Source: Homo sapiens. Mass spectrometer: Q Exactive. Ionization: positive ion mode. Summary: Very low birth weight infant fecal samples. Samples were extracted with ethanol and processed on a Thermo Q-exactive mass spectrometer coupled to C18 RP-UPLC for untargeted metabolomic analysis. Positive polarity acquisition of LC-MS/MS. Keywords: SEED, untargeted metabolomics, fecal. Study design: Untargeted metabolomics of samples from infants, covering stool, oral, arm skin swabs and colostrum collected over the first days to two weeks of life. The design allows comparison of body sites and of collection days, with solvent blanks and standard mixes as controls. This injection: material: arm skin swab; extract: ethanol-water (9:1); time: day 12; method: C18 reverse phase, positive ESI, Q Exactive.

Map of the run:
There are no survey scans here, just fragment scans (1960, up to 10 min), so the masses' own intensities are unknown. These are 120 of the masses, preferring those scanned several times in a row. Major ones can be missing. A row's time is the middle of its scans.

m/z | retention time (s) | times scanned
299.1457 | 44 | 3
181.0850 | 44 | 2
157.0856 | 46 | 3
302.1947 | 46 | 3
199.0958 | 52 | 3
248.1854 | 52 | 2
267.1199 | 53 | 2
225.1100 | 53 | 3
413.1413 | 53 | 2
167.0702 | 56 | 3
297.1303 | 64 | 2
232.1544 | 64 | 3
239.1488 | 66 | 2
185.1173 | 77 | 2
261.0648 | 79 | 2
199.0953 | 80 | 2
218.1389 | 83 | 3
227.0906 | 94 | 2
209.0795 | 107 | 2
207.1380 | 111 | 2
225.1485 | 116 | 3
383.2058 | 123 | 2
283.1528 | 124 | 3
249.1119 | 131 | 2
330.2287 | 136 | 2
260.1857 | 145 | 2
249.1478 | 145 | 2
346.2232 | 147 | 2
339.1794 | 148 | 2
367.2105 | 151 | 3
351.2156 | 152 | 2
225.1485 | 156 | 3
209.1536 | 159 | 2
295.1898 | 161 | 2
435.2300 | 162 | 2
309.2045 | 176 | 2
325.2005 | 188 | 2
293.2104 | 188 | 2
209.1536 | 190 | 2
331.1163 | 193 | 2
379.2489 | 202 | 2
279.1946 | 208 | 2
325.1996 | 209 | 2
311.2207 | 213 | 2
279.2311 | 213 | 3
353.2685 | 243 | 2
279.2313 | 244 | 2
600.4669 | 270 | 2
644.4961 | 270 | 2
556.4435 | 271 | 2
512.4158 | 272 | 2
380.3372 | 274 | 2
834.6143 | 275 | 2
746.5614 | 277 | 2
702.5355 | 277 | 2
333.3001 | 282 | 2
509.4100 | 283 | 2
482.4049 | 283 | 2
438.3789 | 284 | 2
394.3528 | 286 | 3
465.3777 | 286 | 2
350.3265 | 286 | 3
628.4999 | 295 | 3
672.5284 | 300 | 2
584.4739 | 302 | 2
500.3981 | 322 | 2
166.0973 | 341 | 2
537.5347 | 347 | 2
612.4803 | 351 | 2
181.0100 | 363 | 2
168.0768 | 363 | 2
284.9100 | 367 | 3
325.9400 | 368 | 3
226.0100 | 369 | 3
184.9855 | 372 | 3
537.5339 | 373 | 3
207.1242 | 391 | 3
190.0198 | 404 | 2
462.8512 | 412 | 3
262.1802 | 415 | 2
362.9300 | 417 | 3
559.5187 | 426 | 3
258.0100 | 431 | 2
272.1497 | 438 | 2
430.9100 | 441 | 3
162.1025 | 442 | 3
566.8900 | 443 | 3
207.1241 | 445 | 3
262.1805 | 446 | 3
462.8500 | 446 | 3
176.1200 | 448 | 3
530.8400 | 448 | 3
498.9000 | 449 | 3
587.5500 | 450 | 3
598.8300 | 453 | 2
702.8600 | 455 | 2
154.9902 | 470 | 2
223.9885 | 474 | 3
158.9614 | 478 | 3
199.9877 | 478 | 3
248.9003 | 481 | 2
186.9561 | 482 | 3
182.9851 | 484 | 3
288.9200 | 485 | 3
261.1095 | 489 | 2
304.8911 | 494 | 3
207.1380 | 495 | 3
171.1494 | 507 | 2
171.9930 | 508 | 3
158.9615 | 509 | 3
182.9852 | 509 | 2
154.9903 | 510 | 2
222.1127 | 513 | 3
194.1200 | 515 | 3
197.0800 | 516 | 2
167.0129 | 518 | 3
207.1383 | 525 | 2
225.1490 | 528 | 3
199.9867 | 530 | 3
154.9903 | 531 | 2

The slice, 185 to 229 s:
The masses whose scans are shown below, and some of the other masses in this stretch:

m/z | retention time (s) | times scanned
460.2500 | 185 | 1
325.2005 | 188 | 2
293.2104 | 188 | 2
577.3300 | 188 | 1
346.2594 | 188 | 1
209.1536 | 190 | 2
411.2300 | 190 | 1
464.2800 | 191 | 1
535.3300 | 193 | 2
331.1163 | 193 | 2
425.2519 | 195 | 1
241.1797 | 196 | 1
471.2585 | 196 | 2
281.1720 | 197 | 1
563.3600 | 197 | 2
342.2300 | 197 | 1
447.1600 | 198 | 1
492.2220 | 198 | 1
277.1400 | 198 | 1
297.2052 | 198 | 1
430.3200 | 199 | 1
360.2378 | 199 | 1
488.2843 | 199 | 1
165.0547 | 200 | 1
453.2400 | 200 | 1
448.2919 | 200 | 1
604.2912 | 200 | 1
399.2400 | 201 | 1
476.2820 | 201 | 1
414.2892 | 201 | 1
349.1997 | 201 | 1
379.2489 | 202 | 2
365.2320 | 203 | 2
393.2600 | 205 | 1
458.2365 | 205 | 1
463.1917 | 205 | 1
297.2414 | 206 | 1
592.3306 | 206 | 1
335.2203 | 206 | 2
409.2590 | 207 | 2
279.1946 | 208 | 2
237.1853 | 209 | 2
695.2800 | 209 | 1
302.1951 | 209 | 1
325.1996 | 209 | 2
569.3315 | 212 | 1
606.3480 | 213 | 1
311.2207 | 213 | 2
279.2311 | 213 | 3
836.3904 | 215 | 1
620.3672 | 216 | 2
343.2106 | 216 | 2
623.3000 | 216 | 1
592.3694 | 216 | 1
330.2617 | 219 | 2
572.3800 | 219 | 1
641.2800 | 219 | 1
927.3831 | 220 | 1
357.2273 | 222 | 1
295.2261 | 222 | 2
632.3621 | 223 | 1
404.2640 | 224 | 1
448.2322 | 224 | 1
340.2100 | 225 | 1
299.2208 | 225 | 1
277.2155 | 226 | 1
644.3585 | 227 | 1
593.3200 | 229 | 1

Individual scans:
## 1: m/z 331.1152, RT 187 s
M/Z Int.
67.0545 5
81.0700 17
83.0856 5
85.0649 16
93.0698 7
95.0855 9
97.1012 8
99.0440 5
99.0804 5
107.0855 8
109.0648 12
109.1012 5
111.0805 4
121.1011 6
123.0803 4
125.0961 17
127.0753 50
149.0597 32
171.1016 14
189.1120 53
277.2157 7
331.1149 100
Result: Likely formula C16H20O6 ([M+Na]+, ion C16H20NaO6+). Likely class: Benzene and substituted derivatives. This ion alone may not settle the call.
Annotated peaks: 67.0545: C5H7+; 81.0700: C6H9+; 83.0856: C6H11+; 85.0649: C5H9O+; 93.0698: C7H9+; 95.0855: C7H11+; 97.1012: C7H13+; 99.0440: C5H7O2+; 99.0804: C6H11O+; 107.0855: C8H11+; 109.0648: C7H9O+; 109.1012: C8H13+; 111.0805: C7H11O+; 121.1011: C9H13+; 125.0961: C8H13O+; 127.0753: C7H11O2+; 149.0597: C9H9O2+; 171.1016: C9H15O3+; 189.1120: C9H17O4+; 331.1149: C16H20NaO6+ precursor

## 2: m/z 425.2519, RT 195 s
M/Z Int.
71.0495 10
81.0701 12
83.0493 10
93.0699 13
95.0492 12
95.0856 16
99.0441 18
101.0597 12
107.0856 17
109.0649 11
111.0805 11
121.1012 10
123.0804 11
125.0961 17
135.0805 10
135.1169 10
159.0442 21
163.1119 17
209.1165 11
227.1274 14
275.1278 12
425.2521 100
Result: Tentative composition C21H38NaO7+. A better scan would help confirm this.
Annotated peaks: 71.0495: C4H7O+; 81.0701: C6H9+; 83.0493: C5H7O+; 93.0699: C7H9+; 95.0492: C6H7O+; 95.0856: C7H11+; 99.0441: C5H7O2+; 101.0597: C5H9O2+; 107.0856: C8H11+; 109.0649: C7H9O+; 111.0805: C7H11O+; 121.1012: C9H13+; 125.0961: C8H13O+; 135.0805: C9H11O+; 135.1169: C10H15+; 159.0442: C10H7O2+; 163.1119: C11H15O+; 209.1165: C12H17O3+; 227.1274: C12H19O4+; 425.2521: C21H38NaO7+ precursor

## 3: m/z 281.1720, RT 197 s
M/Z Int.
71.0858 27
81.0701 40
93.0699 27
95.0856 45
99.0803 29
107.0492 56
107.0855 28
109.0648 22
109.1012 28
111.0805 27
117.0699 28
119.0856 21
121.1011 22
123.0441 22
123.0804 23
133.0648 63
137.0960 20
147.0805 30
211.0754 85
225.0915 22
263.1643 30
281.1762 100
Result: Tentative composition C16H25O4+.
Annotated peaks: 71.0858: C5H11+; 81.0701: C6H9+; 93.0699: C7H9+; 95.0856: C7H11+; 99.0803: C6H11O+; 107.0492: C7H7O+; 107.0855: C8H11+; 109.0648: C7H9O+; 109.1012: C8H13+; 111.0805: C7H11O+; 117.0699: C9H9+; 119.0856: C9H11+; 121.1011: C9H13+; 123.0441: C7H7O2+; 133.0648: C9H9O+; 137.0960: C9H13O+; 147.0805: C10H11O+; 263.1643: C16H23O3+; 281.1762: C16H25O4+ precursor

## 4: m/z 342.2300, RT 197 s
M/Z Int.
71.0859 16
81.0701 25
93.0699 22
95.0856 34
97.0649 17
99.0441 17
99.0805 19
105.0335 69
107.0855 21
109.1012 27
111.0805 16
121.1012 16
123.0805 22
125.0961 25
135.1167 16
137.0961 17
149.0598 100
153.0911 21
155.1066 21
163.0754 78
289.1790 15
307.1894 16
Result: By mass alone: 135.1167 C10H15+, 121.1012 C9H13+, 109.1012 C8H13+, 107.0855 C8H11+, 95.0856 C7H11+, 93.0699 C7H9+, 81.0701 C6H9+, 71.0859 C5H11+. Formula candidates: C17H33N3O2P+ 0.15.

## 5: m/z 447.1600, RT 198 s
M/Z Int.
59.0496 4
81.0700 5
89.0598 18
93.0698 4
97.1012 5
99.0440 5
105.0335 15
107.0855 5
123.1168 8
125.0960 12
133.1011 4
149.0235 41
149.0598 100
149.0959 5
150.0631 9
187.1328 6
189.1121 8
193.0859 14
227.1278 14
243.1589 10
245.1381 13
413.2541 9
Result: By mass alone: 123.1168 C9H15+, 107.0855 C8H11+, 97.1012 C7H13+, 89.0598 C4H9O2+. Commonly read as 89.0598 (polyethylene glycol unit), though other structures fit. Formula candidates: C18H27N2O11+ 0.28.

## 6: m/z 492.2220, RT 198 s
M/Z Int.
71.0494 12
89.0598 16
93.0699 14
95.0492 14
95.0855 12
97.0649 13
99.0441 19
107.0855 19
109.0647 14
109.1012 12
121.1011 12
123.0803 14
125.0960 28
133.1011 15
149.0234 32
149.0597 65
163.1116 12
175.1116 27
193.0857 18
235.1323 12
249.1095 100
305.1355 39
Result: Likely formula C25H30O9 ([M+NH4]+, ion C25H34NO9+). A better scan would help confirm this.
Annotated peaks: 71.0494: C4H7O+; 89.0598: C4H9O2+; 93.0699: C7H9+; 95.0492: C6H7O+; 95.0855: C7H11+; 97.0649: C6H9O+; 99.0441: C5H7O2+; 107.0855: C8H11+; 109.0647: C7H9O+; 109.1012: C8H13+; 121.1011: C9H13+; 125.0960: C8H13O+; 133.1011: C10H13+; 149.0234: C8H5O3+; 149.0597: C9H9O2+; 163.1116: C11H15O+; 175.1116: C12H15O+; 193.0857: C11H13O3+; 235.1323: C14H19O3+

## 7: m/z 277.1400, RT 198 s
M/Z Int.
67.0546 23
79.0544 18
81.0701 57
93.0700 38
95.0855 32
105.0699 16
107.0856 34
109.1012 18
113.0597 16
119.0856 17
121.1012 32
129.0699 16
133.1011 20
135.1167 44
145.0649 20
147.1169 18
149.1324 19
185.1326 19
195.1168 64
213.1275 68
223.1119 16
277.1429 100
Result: Tentative composition C14H22NaO4+. This ion alone may not settle the call.
Annotated peaks: 67.0546: C5H7+; 79.0544: C6H7+; 81.0701: C6H9+; 93.0700: C7H9+; 95.0855: C7H11+; 105.0699: C8H9+; 107.0856: C8H11+; 109.1012: C8H13+; 113.0597: C6H9O2+; 119.0856: C9H11+; 121.1012: C9H13+; 129.0699: C10H9+; 133.1011: C10H13+; 135.1167: C10H15+; 145.0649: C10H9O+; 147.1169: C11H15+; 149.1324: C11H17+; 185.1326: C14H17+; 277.1429: C14H22NaO4+ precursor

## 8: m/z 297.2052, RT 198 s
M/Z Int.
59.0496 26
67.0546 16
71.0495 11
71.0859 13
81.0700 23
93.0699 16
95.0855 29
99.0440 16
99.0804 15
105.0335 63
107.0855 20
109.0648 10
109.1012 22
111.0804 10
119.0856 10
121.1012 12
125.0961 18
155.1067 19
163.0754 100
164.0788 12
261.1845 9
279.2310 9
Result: Ion formula C17H29O4+; adduct and structure open. A better scan would help confirm this.
Annotated peaks: 59.0496: C3H7O+; 67.0546: C5H7+; 71.0495: C4H7O+; 71.0859: C5H11+; 81.0700: C6H9+; 93.0699: C7H9+; 95.0855: C7H11+; 99.0440: C5H7O2+; 99.0804: C6H11O+; 105.0335: C7H5O+; 107.0855: C8H11+; 109.0648: C7H9O+; 109.1012: C8H13+; 111.0804: C7H11O+; 119.0856: C9H11+; 121.1012: C9H13+; 125.0961: C8H13O+; 155.1067: C9H15O2+; 163.0754: C10H11O2+; 261.1845: C17H25O2+

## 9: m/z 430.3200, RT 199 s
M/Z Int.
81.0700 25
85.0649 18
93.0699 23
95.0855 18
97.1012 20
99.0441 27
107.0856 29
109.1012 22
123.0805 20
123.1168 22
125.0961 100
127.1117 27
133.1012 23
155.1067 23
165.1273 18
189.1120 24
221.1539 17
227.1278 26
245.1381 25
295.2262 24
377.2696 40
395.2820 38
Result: Losses from the precursor: H2O + NH3 to 395.2820. By mass alone: 133.1012 C10H13+, 123.1168 C9H15+, 109.1012 C8H13+, 107.0856 C8H11+, 97.1012 C7H13+, 95.0855 C7H11+, 93.0699 C7H9+, 81.0700 C6H9+.

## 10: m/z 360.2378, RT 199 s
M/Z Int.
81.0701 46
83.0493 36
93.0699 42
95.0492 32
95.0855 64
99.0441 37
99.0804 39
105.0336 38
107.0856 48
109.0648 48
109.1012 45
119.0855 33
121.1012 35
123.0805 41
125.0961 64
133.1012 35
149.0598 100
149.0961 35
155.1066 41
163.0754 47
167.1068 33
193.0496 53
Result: Likely formula C18H30O6 ([M+NH4]+, ion C18H34NO6+).
Annotated peaks: 81.0701: C6H9+; 83.0493: C5H7O+; 93.0699: C7H9+; 95.0492: C6H7O+; 95.0855: C7H11+; 99.0441: C5H7O2+; 99.0804: C6H11O+; 105.0336: C7H5O+; 107.0856: C8H11+; 109.0648: C7H9O+; 109.1012: C8H13+; 119.0855: C9H11+; 121.1012: C9H13+; 125.0961: C8H13O+; 133.1012: C10H13+; 149.0598: C9H9O2+; 149.0961: C10H13O+; 155.1066: C9H15O2+; 163.0754: C10H11O2+; 167.1068: C10H15O2+; 193.0496: C10H9O4+

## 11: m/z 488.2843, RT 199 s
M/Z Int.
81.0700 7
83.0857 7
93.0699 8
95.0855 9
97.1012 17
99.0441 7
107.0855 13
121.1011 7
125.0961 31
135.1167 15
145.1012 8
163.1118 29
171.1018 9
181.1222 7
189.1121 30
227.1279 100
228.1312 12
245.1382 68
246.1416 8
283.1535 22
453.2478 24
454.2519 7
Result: Tentative composition C24H42NO9+. This ion alone may not settle the call.
Annotated peaks: 81.0700: C6H9+; 83.0857: C6H11+; 93.0699: C7H9+; 95.0855: C7H11+; 97.1012: C7H13+; 99.0441: C5H7O2+; 107.0855: C8H11+; 121.1011: C9H13+; 125.0961: C8H13O+; 135.1167: C10H15+; 145.1012: C11H13+; 163.1118: C11H15O+; 171.1018: C9H15O3+; 181.1222: C11H17O2+; 189.1121: C9H17O4+; 227.1279: C12H19O4+; 245.1382: C12H21O5+; 283.1535: C15H23O5+; 453.2478: C24H37O8+

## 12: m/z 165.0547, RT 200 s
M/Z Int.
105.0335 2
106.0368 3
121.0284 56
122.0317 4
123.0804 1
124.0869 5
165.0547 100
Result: Tentative composition C9H9O3+.
Annotated peaks: 121.0284: C7H5O2+; 165.0547: C9H9O3+ precursor

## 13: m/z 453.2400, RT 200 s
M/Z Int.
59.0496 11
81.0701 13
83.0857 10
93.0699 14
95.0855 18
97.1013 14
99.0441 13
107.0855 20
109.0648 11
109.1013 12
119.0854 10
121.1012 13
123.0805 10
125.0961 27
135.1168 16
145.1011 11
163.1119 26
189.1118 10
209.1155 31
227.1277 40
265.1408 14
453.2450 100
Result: By mass alone: 145.1011 C11H13+, 135.1168 C10H15+, 121.1012 C9H13+, 119.0854 C9H11+, 109.1013 C8H13+, 107.0855 C8H11+, 97.1013 C7H13+, 95.0855 C7H11+, 93.0699 C7H9+, 83.0857 C6H11+, 81.0701 C6H9+, 59.0496 C3H7O+.

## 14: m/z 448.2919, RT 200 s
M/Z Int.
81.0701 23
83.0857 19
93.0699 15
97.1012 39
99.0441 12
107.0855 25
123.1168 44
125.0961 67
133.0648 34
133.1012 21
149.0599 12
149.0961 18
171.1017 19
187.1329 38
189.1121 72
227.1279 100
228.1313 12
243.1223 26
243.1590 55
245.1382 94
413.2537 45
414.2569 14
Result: Tentative composition C22H42NO8+.
Annotated peaks: 81.0701: C6H9+; 83.0857: C6H11+; 93.0699: C7H9+; 97.1012: C7H13+; 99.0441: C5H7O2+; 107.0855: C8H11+; 123.1168: C9H15+; 125.0961: C8H13O+; 133.0648: C9H9O+; 133.1012: C10H13+; 149.0599: C9H9O2+; 149.0961: C10H13O+; 171.1017: C9H15O3+; 187.1329: C10H19O3+; 189.1121: C9H17O4+; 227.1279: C12H19O4+; 243.1223: C12H19O5+; 243.1590: C13H23O4+; 245.1382: C12H21O5+; 413.2537: C22H37O7+

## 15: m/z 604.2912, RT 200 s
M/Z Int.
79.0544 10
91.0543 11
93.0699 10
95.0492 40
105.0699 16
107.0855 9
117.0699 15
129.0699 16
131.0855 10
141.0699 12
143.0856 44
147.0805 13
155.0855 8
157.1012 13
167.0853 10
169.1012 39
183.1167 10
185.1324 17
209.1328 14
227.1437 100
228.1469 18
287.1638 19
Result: By mass alone: 169.1012 C13H13+, 157.1012 C12H13+, 155.0855 C12H11+, 143.0856 C11H11+, 141.0699 C11H9+, 131.0855 C10H11+, 129.0699 C10H9+, 117.0699 C9H9+, 107.0855 C8H11+, 105.0699 C8H9+, 93.0699 C7H9+, 91.0543 C7H7+, 79.0544 C6H7+. Formula candidates: C35H42NO8+ 0.20.

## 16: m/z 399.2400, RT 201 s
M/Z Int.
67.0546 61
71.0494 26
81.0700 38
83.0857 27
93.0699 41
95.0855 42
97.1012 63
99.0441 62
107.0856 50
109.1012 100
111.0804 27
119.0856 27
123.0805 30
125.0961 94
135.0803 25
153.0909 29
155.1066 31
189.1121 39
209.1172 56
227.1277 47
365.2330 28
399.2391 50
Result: Likely formula C21H34O7 ([M+H]+, ion C21H35O7+).
Annotated peaks: 67.0546: C5H7+; 71.0494: C4H7O+; 81.0700: C6H9+; 83.0857: C6H11+; 93.0699: C7H9+; 95.0855: C7H11+; 97.1012: C7H13+; 99.0441: C5H7O2+; 107.0856: C8H11+; 109.1012: C8H13+; 111.0804: C7H11O+; 119.0856: C9H11+; 125.0961: C8H13O+; 135.0803: C9H11O+; 153.0909: C9H13O2+; 155.1066: C9H15O2+; 189.1121: C9H17O4+; 209.1172: C12H17O3+; 227.1277: C12H19O4+; 399.2391: C21H35O7+ precursor

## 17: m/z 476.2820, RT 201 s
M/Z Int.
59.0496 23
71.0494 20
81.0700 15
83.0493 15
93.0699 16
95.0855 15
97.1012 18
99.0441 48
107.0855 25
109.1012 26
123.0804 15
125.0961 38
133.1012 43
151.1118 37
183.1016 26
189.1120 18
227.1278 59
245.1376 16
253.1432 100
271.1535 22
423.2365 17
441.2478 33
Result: Tentative composition C23H42NO9+. A better scan would help confirm this.
Annotated peaks: 59.0496: C3H7O+; 71.0494: C4H7O+; 81.0700: C6H9+; 83.0493: C5H7O+; 93.0699: C7H9+; 95.0855: C7H11+; 97.1012: C7H13+; 99.0441: C5H7O2+; 107.0855: C8H11+; 109.1012: C8H13+; 125.0961: C8H13O+; 133.1012: C10H13+; 151.1118: C10H15O+; 183.1016: C10H15O3+; 189.1120: C9H17O4+; 227.1278: C12H19O4+; 245.1376: C12H21O5+; 253.1432: C14H21O4+; 271.1535: C14H23O5+; 423.2365: C23H35O7+; 441.2478: C23H37O8+

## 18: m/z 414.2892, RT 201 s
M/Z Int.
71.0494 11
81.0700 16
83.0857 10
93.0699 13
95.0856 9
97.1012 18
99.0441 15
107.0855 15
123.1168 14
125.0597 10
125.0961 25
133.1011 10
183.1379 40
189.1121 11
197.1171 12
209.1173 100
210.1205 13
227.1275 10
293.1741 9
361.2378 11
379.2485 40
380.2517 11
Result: By mass alone: 133.1011 C10H13+, 123.1168 C9H15+, 107.0855 C8H11+, 97.1012 C7H13+, 95.0856 C7H11+, 93.0699 C7H9+, 83.0857 C6H11+, 81.0700 C6H9+, 71.0494 C4H7O+.

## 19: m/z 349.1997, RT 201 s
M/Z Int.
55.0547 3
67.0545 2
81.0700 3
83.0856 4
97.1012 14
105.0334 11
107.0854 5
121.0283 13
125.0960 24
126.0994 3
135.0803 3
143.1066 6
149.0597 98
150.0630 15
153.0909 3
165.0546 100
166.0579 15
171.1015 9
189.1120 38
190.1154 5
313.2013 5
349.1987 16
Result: Tentative composition C20H29O5+. A better scan would help confirm this.
Annotated peaks: 83.0856: C6H11+; 97.1012: C7H13+; 105.0334: C7H5O+; 107.0854: C8H11+; 121.0283: C7H5O2+; 125.0960: C8H13O+; 143.1066: C8H15O2+; 149.0597: C9H9O2+; 165.0546: C9H9O3+; 171.1015: C9H15O3+; 189.1120: C9H17O4+; 349.1987: C20H29O5+ precursor

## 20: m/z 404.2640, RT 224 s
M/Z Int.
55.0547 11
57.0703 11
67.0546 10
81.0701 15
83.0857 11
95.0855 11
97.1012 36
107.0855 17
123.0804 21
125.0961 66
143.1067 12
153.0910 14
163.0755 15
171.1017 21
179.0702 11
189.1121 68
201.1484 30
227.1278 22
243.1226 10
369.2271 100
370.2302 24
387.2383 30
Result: Likely formula C20H34O7 ([M+NH4]+, ion C20H38NO7+).
Annotated peaks: 55.0547: C4H7+; 57.0703: C4H9+; 67.0546: C5H7+; 81.0701: C6H9+; 83.0857: C6H11+; 95.0855: C7H11+; 97.1012: C7H13+; 107.0855: C8H11+; 125.0961: C8H13O+; 143.1067: C8H15O2+; 153.0910: C9H13O2+; 163.0755: C10H11O2+; 171.1017: C9H15O3+; 179.0702: C10H11O3+; 189.1121: C9H17O4+; 201.1484: C11H21O3+; 227.1278: C12H19O4+; 243.1226: C12H19O5+; 369.2271: C20H33O6+; 387.2383: C20H35O7+

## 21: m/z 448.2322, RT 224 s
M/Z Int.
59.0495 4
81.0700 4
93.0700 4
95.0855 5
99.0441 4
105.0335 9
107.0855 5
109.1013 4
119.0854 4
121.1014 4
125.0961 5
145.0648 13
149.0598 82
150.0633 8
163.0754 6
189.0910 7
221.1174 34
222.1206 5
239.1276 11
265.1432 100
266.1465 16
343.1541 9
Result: Likely formula C24H30O7 ([M+NH4]+, ion C24H34NO7+).
Annotated peaks: 81.0700: C6H9+; 93.0700: C7H9+; 95.0855: C7H11+; 105.0335: C7H5O+; 107.0855: C8H11+; 121.1014: C9H13+; 125.0961: C8H13O+; 145.0648: C10H9O+; 149.0598: C9H9O2+; 163.0754: C10H11O2+; 189.0910: C12H13O2+; 221.1174: C13H17O3+; 239.1276: C13H19O4+; 265.1432: C15H21O4+; 343.1541: C20H23O5+

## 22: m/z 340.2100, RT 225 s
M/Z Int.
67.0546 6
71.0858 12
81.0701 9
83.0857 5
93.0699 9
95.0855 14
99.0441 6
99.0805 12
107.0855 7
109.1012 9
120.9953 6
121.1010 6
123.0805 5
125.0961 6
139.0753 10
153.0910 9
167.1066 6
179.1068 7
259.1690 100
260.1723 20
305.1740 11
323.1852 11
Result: Likely formula C18H26O5 ([M+NH4]+, ion C18H30NO5+).
Annotated peaks: 67.0546: C5H7+; 71.0858: C5H11+; 81.0701: C6H9+; 83.0857: C6H11+; 93.0699: C7H9+; 95.0855: C7H11+; 99.0441: C5H7O2+; 99.0805: C6H11O+; 107.0855: C8H11+; 109.1012: C8H13+; 121.1010: C9H13+; 125.0961: C8H13O+; 139.0753: C8H11O2+; 153.0910: C9H13O2+; 167.1066: C10H15O2+; 179.1068: C11H15O2+; 259.1690: C17H23O2+; 305.1740: C18H25O4+; 323.1852: C18H27O5+

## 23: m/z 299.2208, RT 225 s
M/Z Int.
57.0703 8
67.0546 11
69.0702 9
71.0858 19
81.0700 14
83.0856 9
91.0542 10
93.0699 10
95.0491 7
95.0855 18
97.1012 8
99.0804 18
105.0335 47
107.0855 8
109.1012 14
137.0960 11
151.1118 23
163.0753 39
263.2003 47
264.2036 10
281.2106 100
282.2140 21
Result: Likely formula C17H30O4 ([M+H]+, ion C17H31O4+).
Annotated peaks: 57.0703: C4H9+; 67.0546: C5H7+; 69.0702: C5H9+; 71.0858: C5H11+; 81.0700: C6H9+; 83.0856: C6H11+; 91.0542: C7H7+; 93.0699: C7H9+; 95.0491: C6H7O+; 95.0855: C7H11+; 97.1012: C7H13+; 99.0804: C6H11O+; 105.0335: C7H5O+; 107.0855: C8H11+; 109.1012: C8H13+; 137.0960: C9H13O+; 151.1118: C10H15O+; 163.0753: C10H11O2+; 263.2003: C17H27O2+; 281.2106: C17H29O3+

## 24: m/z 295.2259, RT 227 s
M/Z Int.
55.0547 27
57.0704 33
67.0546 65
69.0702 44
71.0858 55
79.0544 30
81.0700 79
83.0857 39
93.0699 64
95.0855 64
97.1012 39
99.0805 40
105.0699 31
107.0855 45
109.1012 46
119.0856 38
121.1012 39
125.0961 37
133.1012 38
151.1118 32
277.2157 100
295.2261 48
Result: Ion formula C18H31O3+; adduct and structure open. Likely class: Fatty Acyls.
Annotated peaks: 55.0547: C4H7+; 57.0704: C4H9+; 67.0546: C5H7+; 69.0702: C5H9+; 71.0858: C5H11+; 79.0544: C6H7+; 81.0700: C6H9+; 83.0857: C6H11+; 93.0699: C7H9+; 95.0855: C7H11+; 97.1012: C7H13+; 99.0805: C6H11O+; 105.0699: C8H9+; 107.0855: C8H11+; 109.1012: C8H13+; 119.0856: C9H11+; 121.1012: C9H13+; 125.0961: C8H13O+; 133.1012: C10H13+; 151.1118: C10H15O+; 277.2157: C18H29O2+; 295.2261: C18H31O3+ precursor

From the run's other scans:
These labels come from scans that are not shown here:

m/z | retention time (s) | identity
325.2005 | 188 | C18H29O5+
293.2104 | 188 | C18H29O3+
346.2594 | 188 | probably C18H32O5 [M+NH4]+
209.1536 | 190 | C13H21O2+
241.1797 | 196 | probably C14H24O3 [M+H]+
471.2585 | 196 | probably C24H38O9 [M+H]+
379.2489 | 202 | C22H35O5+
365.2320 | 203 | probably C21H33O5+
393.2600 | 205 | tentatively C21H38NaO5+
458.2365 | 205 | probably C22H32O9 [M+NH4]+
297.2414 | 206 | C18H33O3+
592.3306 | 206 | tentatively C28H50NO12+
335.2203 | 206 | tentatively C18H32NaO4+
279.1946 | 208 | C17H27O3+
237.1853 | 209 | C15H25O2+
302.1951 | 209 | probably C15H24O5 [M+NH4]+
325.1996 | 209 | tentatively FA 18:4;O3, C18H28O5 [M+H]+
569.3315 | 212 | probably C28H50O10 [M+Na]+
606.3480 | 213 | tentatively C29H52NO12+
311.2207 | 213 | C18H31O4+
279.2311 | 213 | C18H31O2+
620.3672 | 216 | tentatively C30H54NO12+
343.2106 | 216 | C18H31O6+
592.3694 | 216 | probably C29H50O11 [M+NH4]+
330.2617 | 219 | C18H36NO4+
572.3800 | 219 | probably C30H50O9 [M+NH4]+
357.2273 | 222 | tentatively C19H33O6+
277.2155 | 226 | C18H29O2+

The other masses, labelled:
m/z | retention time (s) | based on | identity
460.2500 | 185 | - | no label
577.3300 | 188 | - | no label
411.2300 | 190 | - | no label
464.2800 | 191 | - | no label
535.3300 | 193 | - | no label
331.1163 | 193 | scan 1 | probably C16H20O6 [M+Na]+
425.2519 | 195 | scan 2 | tentatively C21H38NaO7+
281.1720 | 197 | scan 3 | tentatively C16H25O4+
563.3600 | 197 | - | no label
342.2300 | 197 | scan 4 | no label
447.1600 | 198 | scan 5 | no label
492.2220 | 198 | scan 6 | probably C25H30O9 [M+NH4]+
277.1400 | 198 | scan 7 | tentatively C14H22NaO4+
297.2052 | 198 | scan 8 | probably C17H29O4+
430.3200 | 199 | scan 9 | no label
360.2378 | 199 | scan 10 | probably C18H30O6 [M+NH4]+
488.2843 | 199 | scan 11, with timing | probably [M+NH4]+ of the molecule that gives 471.2585 (C24H38O9)
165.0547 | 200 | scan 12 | tentatively C9H9O3+
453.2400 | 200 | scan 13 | no label
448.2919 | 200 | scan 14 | tentatively C22H42NO8+
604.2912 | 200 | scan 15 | no label
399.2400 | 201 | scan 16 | probably C21H34O7 [M+H]+
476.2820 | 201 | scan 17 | tentatively C23H42NO9+
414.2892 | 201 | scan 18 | no label
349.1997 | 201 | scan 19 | tentatively C20H29O5+
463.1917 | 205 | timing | probably [M+Na]+ of the molecule that gives 458.2365 (C22H32O9)
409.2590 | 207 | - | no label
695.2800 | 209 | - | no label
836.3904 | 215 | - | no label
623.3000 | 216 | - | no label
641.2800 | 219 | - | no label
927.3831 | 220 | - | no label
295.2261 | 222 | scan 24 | C18H31O3+
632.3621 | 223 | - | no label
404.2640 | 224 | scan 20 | probably C20H34O7 [M+NH4]+
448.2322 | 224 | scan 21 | probably C24H30O7 [M+NH4]+
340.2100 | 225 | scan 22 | probably C18H26O5 [M+NH4]+
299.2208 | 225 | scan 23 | probably C17H30O4 [M+H]+
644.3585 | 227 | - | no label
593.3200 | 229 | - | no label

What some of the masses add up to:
- At 196 s, 2 masses probably come from one molecule, C24H38O9: 471.2585 [M+H]+ and 488.2843 [M+NH4]+.
- At 205 s, 2 masses probably come from one molecule, C22H32O9: 458.2365 [M+NH4]+ and 463.1917 [M+Na]+.